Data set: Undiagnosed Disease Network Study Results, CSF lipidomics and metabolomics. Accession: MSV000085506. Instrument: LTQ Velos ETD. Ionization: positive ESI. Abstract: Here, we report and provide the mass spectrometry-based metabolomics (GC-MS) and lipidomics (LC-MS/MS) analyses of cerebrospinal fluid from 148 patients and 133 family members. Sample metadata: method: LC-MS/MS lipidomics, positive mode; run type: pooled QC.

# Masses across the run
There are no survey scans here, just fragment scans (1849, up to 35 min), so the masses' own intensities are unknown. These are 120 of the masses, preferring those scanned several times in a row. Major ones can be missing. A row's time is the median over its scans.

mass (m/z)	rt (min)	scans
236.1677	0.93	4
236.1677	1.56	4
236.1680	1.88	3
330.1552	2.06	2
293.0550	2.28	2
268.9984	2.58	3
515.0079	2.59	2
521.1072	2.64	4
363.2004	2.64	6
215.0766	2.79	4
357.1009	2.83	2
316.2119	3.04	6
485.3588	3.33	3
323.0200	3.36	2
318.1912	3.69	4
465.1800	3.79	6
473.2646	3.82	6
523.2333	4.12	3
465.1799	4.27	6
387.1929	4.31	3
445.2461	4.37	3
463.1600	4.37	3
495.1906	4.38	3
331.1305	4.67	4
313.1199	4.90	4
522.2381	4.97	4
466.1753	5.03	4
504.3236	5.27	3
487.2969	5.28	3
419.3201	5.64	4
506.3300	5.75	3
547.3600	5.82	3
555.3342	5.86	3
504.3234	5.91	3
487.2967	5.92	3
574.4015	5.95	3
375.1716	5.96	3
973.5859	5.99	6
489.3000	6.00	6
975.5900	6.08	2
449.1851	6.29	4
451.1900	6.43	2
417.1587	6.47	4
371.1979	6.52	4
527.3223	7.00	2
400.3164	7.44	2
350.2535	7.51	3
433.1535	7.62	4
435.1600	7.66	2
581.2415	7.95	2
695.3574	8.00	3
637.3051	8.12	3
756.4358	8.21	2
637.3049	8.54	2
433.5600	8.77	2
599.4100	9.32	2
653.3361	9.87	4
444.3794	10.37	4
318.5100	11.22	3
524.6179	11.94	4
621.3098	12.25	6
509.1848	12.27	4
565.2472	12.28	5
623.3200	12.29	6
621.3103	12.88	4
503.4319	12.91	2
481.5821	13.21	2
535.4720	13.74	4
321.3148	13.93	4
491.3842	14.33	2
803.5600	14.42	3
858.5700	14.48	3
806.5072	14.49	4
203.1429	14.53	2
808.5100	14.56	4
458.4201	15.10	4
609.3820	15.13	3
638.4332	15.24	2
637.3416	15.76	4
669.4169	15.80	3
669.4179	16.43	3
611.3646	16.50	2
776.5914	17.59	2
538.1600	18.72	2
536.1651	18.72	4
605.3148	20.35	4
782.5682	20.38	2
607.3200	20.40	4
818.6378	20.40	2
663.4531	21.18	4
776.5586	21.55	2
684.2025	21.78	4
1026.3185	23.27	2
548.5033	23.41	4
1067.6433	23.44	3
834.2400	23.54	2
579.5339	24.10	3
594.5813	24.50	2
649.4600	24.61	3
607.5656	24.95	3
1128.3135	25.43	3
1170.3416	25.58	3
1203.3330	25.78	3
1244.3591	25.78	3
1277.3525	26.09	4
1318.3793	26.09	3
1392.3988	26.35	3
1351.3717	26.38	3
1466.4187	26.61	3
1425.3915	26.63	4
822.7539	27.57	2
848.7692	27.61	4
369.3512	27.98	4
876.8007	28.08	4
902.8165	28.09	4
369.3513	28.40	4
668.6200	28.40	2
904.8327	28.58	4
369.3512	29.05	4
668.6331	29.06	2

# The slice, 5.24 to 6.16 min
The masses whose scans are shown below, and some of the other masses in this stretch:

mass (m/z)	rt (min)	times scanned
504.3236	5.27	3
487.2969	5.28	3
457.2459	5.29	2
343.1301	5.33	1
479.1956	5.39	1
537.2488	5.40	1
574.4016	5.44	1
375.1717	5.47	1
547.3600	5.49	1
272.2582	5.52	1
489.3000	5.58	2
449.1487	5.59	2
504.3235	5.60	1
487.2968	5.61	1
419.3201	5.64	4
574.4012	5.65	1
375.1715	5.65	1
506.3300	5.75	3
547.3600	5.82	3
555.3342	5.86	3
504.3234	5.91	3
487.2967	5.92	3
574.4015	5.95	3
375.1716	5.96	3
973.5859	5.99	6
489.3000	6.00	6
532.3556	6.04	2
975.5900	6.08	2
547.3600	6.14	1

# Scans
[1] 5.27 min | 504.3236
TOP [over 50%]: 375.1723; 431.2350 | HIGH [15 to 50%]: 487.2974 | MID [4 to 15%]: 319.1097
Assigned product ions: 487.2974 C29H44O4P+, 431.2350 C25H36O4P+, 375.1723 C21H28O4P+, 319.1097 C17H20O4P+. Best ion formula, uncertain: C29H47NO4P+.
Possible structures for C29H43O4P [M+NH4]+ (probability):
- CC(C)(C)c1cc2c(c(C(C)(C)C)c1)OP(=O)(O)Oc1c(cc(C(C)(C)C)cc1C(C)(C)C)C2, p=47%
- other, p=53%

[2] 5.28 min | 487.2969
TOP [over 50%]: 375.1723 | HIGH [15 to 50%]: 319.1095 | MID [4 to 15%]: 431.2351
Assigned ions: 375.1723 C21H28O4P+, 319.1095 C17H20O4P+. Tentatively CC(C)(C)c1cc2c(c(C(C)(C)C)c1)OP(=O)(O)Oc1c(cc(C(C)(C)C)cc1C(C)(C)C)C2 (C29H43O4P, [M+H]+). Class: Organic phosphoric acids and derivatives.
Possible structures for C29H43O4P [M+H]+ (probability):
- CC(C)(C)c1cc2c(c(C(C)(C)C)c1)OP(=O)(O)Oc1c(cc(C(C)(C)C)cc1C(C)(C)C)C2, p=54%
- CC(C)(C)c1ccc2c(C(C)(C)C)c1Cc1c(C(C)(C)C)ccc(c1C(C)(C)C)OP(=O)(O)O2, p=4%
- COP1(=O)Oc2c(cc(C(C)(C)C)cc2C(C)(C)C)-c2cc(C(C)(C)C)cc(C(C)(C)C)c2O1, p=4%
- CC(C)(C)c1cc2c(c(C(C)(C)C)c1)Cc1c(cc(C(C)(C)C)cc1C(C)(C)C)OP(=O)(O)O2, p=4%
- other, p=34%

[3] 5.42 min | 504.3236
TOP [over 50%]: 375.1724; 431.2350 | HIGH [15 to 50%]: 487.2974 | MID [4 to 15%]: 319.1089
Appears at about the same time as scan 2, and together they fit one molecule, C29H43O4P, as [M+H]+ there and [M+NH4]+ here. That would make the ion C29H47NO4P+.
Possible structures for C29H43O4P [M+NH4]+ (probability):
- CC(C)(C)c1cc2c(c(C(C)(C)C)c1)OP(=O)(O)Oc1c(cc(C(C)(C)C)cc1C(C)(C)C)C2, p=47%
- other, p=53%

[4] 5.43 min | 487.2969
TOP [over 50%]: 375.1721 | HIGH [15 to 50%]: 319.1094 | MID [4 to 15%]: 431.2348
Tentatively CC(C)(C)c1cc2c(c(C(C)(C)C)c1)OP(=O)(O)Oc1c(cc(C(C)(C)C)cc1C(C)(C)C)C2 (C29H43O4P, [M+H]+). Class: Organic phosphoric acids and derivatives.
Possible structures for C29H43O4P [M+H]+ (probability):
- CC(C)(C)c1cc2c(c(C(C)(C)C)c1)OP(=O)(O)Oc1c(cc(C(C)(C)C)cc1C(C)(C)C)C2, p=54%
- CC(C)(C)c1ccc2c(C(C)(C)C)c1Cc1c(C(C)(C)C)ccc(c1C(C)(C)C)OP(=O)(O)O2, p=4%
- COP1(=O)Oc2c(cc(C(C)(C)C)cc2C(C)(C)C)-c2cc(C(C)(C)C)cc(C(C)(C)C)c2O1, p=4%
- CC(C)(C)c1cc2c(c(C(C)(C)C)c1)Cc1c(cc(C(C)(C)C)cc1C(C)(C)C)OP(=O)(O)O2, p=4%
- other, p=34%

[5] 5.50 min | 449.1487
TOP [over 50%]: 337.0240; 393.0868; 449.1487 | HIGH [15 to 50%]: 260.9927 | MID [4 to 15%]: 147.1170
Candidate ion formulas, none certain: C19H31O8P2+ 0.42; C24H27NaO5P+ 0.10. Mass differences fit C4H8 to 393.0868. By mass alone: 147.1170 C11H15+.

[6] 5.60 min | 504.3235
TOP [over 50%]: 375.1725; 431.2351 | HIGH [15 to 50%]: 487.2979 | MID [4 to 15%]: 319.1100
Assigned ions: 487.2979 C29H44O4P+, 431.2351 C25H36O4P+, 375.1725 C21H28O4P+. Best ion formula, uncertain: C29H47NO4P+.
Possible structures for C29H43O4P [M+NH4]+ (probability):
- CC(C)(C)c1cc2c(c(C(C)(C)C)c1)OP(=O)(O)Oc1c(cc(C(C)(C)C)cc1C(C)(C)C)C2, p=47%
- other, p=53%

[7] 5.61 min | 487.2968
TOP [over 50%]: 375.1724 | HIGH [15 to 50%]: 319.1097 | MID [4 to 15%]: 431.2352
Assigned product ions: 431.2352 C25H36O4P+, 375.1724 C21H28O4P+, 319.1097 C17H20O4P+. Tentatively CC(C)(C)c1cc2c(c(C(C)(C)C)c1)OP(=O)(O)Oc1c(cc(C(C)(C)C)cc1C(C)(C)C)C2 (C29H43O4P, [M+H]+). Class: Organic phosphoric acids and derivatives.
Possible structures for C29H43O4P [M+H]+ (probability):
- CC(C)(C)c1cc2c(c(C(C)(C)C)c1)OP(=O)(O)Oc1c(cc(C(C)(C)C)cc1C(C)(C)C)C2, p=54%
- CC(C)(C)c1ccc2c(C(C)(C)C)c1Cc1c(C(C)(C)C)ccc(c1C(C)(C)C)OP(=O)(O)O2, p=4%
- COP1(=O)Oc2c(cc(C(C)(C)C)cc2C(C)(C)C)-c2cc(C(C)(C)C)cc(C(C)(C)C)c2O1, p=4%
- CC(C)(C)c1cc2c(c(C(C)(C)C)c1)Cc1c(cc(C(C)(C)C)cc1C(C)(C)C)OP(=O)(O)O2, p=4%
- other, p=34%

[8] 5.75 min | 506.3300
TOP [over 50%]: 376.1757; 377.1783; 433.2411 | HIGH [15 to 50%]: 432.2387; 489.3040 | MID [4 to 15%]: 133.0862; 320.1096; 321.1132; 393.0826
Best ion formula, uncertain: C29H47NO4P+. The selected precursor is its M+2 isotope peak.

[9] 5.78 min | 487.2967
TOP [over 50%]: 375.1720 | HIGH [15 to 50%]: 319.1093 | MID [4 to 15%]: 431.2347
Assigned ions: 375.1720 C21H28O4P+, 319.1093 C17H20O4P+. Tentatively CC(C)(C)c1cc2c(c(C(C)(C)C)c1)OP(=O)(O)Oc1c(cc(C(C)(C)C)cc1C(C)(C)C)C2 (C29H43O4P, [M+H]+). Class: Organic phosphoric acids and derivatives.
Possible structures for C29H43O4P [M+H]+ (probability):
- CC(C)(C)c1cc2c(c(C(C)(C)C)c1)OP(=O)(O)Oc1c(cc(C(C)(C)C)cc1C(C)(C)C)C2, p=54%
- CC(C)(C)c1ccc2c(C(C)(C)C)c1Cc1c(C(C)(C)C)ccc(c1C(C)(C)C)OP(=O)(O)O2, p=4%
- COP1(=O)Oc2c(cc(C(C)(C)C)cc2C(C)(C)C)-c2cc(C(C)(C)C)cc(C(C)(C)C)c2O1, p=4%
- CC(C)(C)c1cc2c(c(C(C)(C)C)c1)Cc1c(cc(C(C)(C)C)cc1C(C)(C)C)OP(=O)(O)O2, p=4%
- other, p=34%

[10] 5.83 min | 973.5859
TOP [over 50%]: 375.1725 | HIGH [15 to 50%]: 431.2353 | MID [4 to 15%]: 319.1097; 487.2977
Appears at about the same time as scan 9, and the two masses fit one molecule, C29H43O4P, as [M+H]+ there and [2M+H]+ here. So this ion is probably C58H87O8P2+.

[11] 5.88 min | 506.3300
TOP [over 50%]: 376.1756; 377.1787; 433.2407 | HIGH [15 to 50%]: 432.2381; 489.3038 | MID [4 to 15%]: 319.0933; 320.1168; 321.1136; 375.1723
Best ion formula, uncertain: C29H47NO4P+. The selected precursor is its M+2 isotope peak.

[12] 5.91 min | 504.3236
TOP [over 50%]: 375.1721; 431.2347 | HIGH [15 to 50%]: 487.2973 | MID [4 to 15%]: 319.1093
Comes out with scan 9, and together they fit one molecule, C29H43O4P, as [M+H]+ there and [M+NH4]+ here. The ion is then C29H47NO4P+.
Possible structures for C29H43O4P [M+NH4]+ (probability):
- CC(C)(C)c1cc2c(c(C(C)(C)C)c1)OP(=O)(O)Oc1c(cc(C(C)(C)C)cc1C(C)(C)C)C2, p=47%
- other, p=53%

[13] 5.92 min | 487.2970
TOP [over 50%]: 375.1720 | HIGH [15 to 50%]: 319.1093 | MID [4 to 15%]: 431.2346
Tentatively CC(C)(C)c1cc2c(c(C(C)(C)C)c1)OP(=O)(O)Oc1c(cc(C(C)(C)C)cc1C(C)(C)C)C2 (C29H43O4P, [M+H]+). Class: Organic phosphoric acids and derivatives.
Possible structures for C29H43O4P [M+H]+ (probability):
- CC(C)(C)c1cc2c(c(C(C)(C)C)c1)OP(=O)(O)Oc1c(cc(C(C)(C)C)cc1C(C)(C)C)C2, p=54%
- CC(C)(C)c1ccc2c(C(C)(C)C)c1Cc1c(C(C)(C)C)ccc(c1C(C)(C)C)OP(=O)(O)O2, p=4%
- COP1(=O)Oc2c(cc(C(C)(C)C)cc2C(C)(C)C)-c2cc(C(C)(C)C)cc(C(C)(C)C)c2O1, p=4%
- CC(C)(C)c1cc2c(c(C(C)(C)C)c1)Cc1c(cc(C(C)(C)C)cc1C(C)(C)C)OP(=O)(O)O2, p=4%
- other, p=34%

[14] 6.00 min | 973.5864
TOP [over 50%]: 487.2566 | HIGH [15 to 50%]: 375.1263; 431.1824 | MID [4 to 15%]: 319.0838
This mass peaks at the same time as that of scan 9, and the two masses fit one molecule, C29H43O4P, as [M+H]+ there and [2M+H]+ here. The ion is then C58H87O8P2+.

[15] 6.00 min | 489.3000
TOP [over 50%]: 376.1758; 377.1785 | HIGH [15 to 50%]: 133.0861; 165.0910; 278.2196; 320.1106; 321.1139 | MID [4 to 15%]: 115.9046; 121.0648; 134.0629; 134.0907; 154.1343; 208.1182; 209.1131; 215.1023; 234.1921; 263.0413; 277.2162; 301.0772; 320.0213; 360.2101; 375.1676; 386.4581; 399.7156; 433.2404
By mass alone: 165.0910 C10H13O2+, 154.1343 C8H16N3+, 133.0861 C6H13O3+, 121.0648 C8H9O+.

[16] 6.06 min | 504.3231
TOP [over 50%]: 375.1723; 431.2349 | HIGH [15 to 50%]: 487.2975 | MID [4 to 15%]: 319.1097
This mass peaks at the same time as that of scan 9, and together they fit one molecule, C29H43O4P, as [M+H]+ there and [M+NH4]+ here. The ion is then C29H47NO4P+.
Possible structures for C29H43O4P [M+NH4]+ (probability):
- CC(C)(C)c1cc2c(c(C(C)(C)C)c1)OP(=O)(O)Oc1c(cc(C(C)(C)C)cc1C(C)(C)C)C2, p=47%
- other, p=53%

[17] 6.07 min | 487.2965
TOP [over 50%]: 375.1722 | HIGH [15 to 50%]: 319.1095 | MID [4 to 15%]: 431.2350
Tentatively CC(C)(C)c1cc2c(c(C(C)(C)C)c1)OP(=O)(O)Oc1c(cc(C(C)(C)C)cc1C(C)(C)C)C2 (C29H43O4P, [M+H]+). Class: Organic phosphoric acids and derivatives.
Possible structures for C29H43O4P [M+H]+ (probability):
- CC(C)(C)c1cc2c(c(C(C)(C)C)c1)OP(=O)(O)Oc1c(cc(C(C)(C)C)cc1C(C)(C)C)C2, p=54%
- CC(C)(C)c1ccc2c(C(C)(C)C)c1Cc1c(C(C)(C)C)ccc(c1C(C)(C)C)OP(=O)(O)O2, p=4%
- COP1(=O)Oc2c(cc(C(C)(C)C)cc2C(C)(C)C)-c2cc(C(C)(C)C)cc(C(C)(C)C)c2O1, p=4%
- CC(C)(C)c1cc2c(c(C(C)(C)C)c1)Cc1c(cc(C(C)(C)C)cc1C(C)(C)C)OP(=O)(O)O2, p=4%
- other, p=34%

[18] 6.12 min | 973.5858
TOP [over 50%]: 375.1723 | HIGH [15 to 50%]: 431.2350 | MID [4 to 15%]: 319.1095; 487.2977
This mass peaks at the same time as that of scan 9, and the two masses fit one molecule, C29H43O4P, as [M+H]+ there and [2M+H]+ here. That would make the ion C58H87O8P2+.

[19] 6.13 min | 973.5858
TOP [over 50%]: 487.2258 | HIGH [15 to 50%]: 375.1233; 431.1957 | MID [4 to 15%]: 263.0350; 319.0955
This mass peaks at the same time as that of scan 9, and together they fit one molecule, C29H43O4P, as [M+H]+ there and [2M+H]+ here. The ion is then C58H87O8P2+.

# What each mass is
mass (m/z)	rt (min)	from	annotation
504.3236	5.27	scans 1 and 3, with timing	probably [M+NH4]+ of the molecule that gives 487.2969 (C29H43O4P), usually a lab contaminant
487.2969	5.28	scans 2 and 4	tentatively CC(C)(C)c1cc2c(c(C(C)(C)C)c1)OP(=O)(O)Oc1c(cc(C(C)(C)C)cc1C(C)(C)C)C2, C29H43O4P [M+H]+, usually a lab contaminant
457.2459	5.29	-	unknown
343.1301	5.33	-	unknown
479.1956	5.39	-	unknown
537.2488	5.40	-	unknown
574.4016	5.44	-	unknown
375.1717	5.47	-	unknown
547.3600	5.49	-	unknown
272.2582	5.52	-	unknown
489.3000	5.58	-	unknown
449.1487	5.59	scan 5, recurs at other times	unknown (perhaps background, or a peak's tail)
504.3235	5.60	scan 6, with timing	probably [M+NH4]+ of the molecule that gives 487.2968 (C29H43O4P), usually a lab contaminant
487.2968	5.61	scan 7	tentatively CC(C)(C)c1cc2c(c(C(C)(C)C)c1)OP(=O)(O)Oc1c(cc(C(C)(C)C)cc1C(C)(C)C)C2, C29H43O4P [M+H]+, usually a lab contaminant
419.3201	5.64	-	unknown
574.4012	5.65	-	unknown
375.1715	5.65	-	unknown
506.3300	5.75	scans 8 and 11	perhaps an isotope peak of C29H47NO4P+
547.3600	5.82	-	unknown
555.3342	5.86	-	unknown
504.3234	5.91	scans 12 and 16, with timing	probably [M+NH4]+ of the molecule that gives 487.2967 (C29H43O4P), usually a lab contaminant
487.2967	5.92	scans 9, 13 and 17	tentatively CC(C)(C)c1cc2c(c(C(C)(C)C)c1)OP(=O)(O)Oc1c(cc(C(C)(C)C)cc1C(C)(C)C)C2, C29H43O4P [M+H]+, usually a lab contaminant
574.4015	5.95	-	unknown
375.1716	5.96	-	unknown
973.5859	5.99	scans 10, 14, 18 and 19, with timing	probably [2M+H]+ of the molecule that gives 487.2967 (C29H43O4P), usually a lab contaminant
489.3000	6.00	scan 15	unknown
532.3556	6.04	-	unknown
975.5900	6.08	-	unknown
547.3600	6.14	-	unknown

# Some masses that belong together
- At 5.28 min, 2 masses probably come from one molecule, tentatively CC(C)(C)c1cc2c(c(C(C)(C)C)c1)OP(=O)(O)Oc1c(cc(C(C)(C)C)cc1C(C)(C)C)C2 (C29H43O4P), usually a lab contaminant: 487.2969 [M+H]+ and 504.3236 [M+NH4]+.
- At 5.61 min, 2 masses probably come from one molecule, tentatively CC(C)(C)c1cc2c(c(C(C)(C)C)c1)OP(=O)(O)Oc1c(cc(C(C)(C)C)cc1C(C)(C)C)C2 (C29H43O4P), usually a lab contaminant: 487.2968 [M+H]+ and 504.3235 [M+NH4]+.
- At 5.92 min, 3 masses probably come from one molecule, tentatively CC(C)(C)c1cc2c(c(C(C)(C)C)c1)OP(=O)(O)Oc1c(cc(C(C)(C)C)cc1C(C)(C)C)C2 (C29H43O4P), usually a lab contaminant: 487.2967 [M+H]+, 504.3234 [M+NH4]+ and 973.5859 [2M+H]+.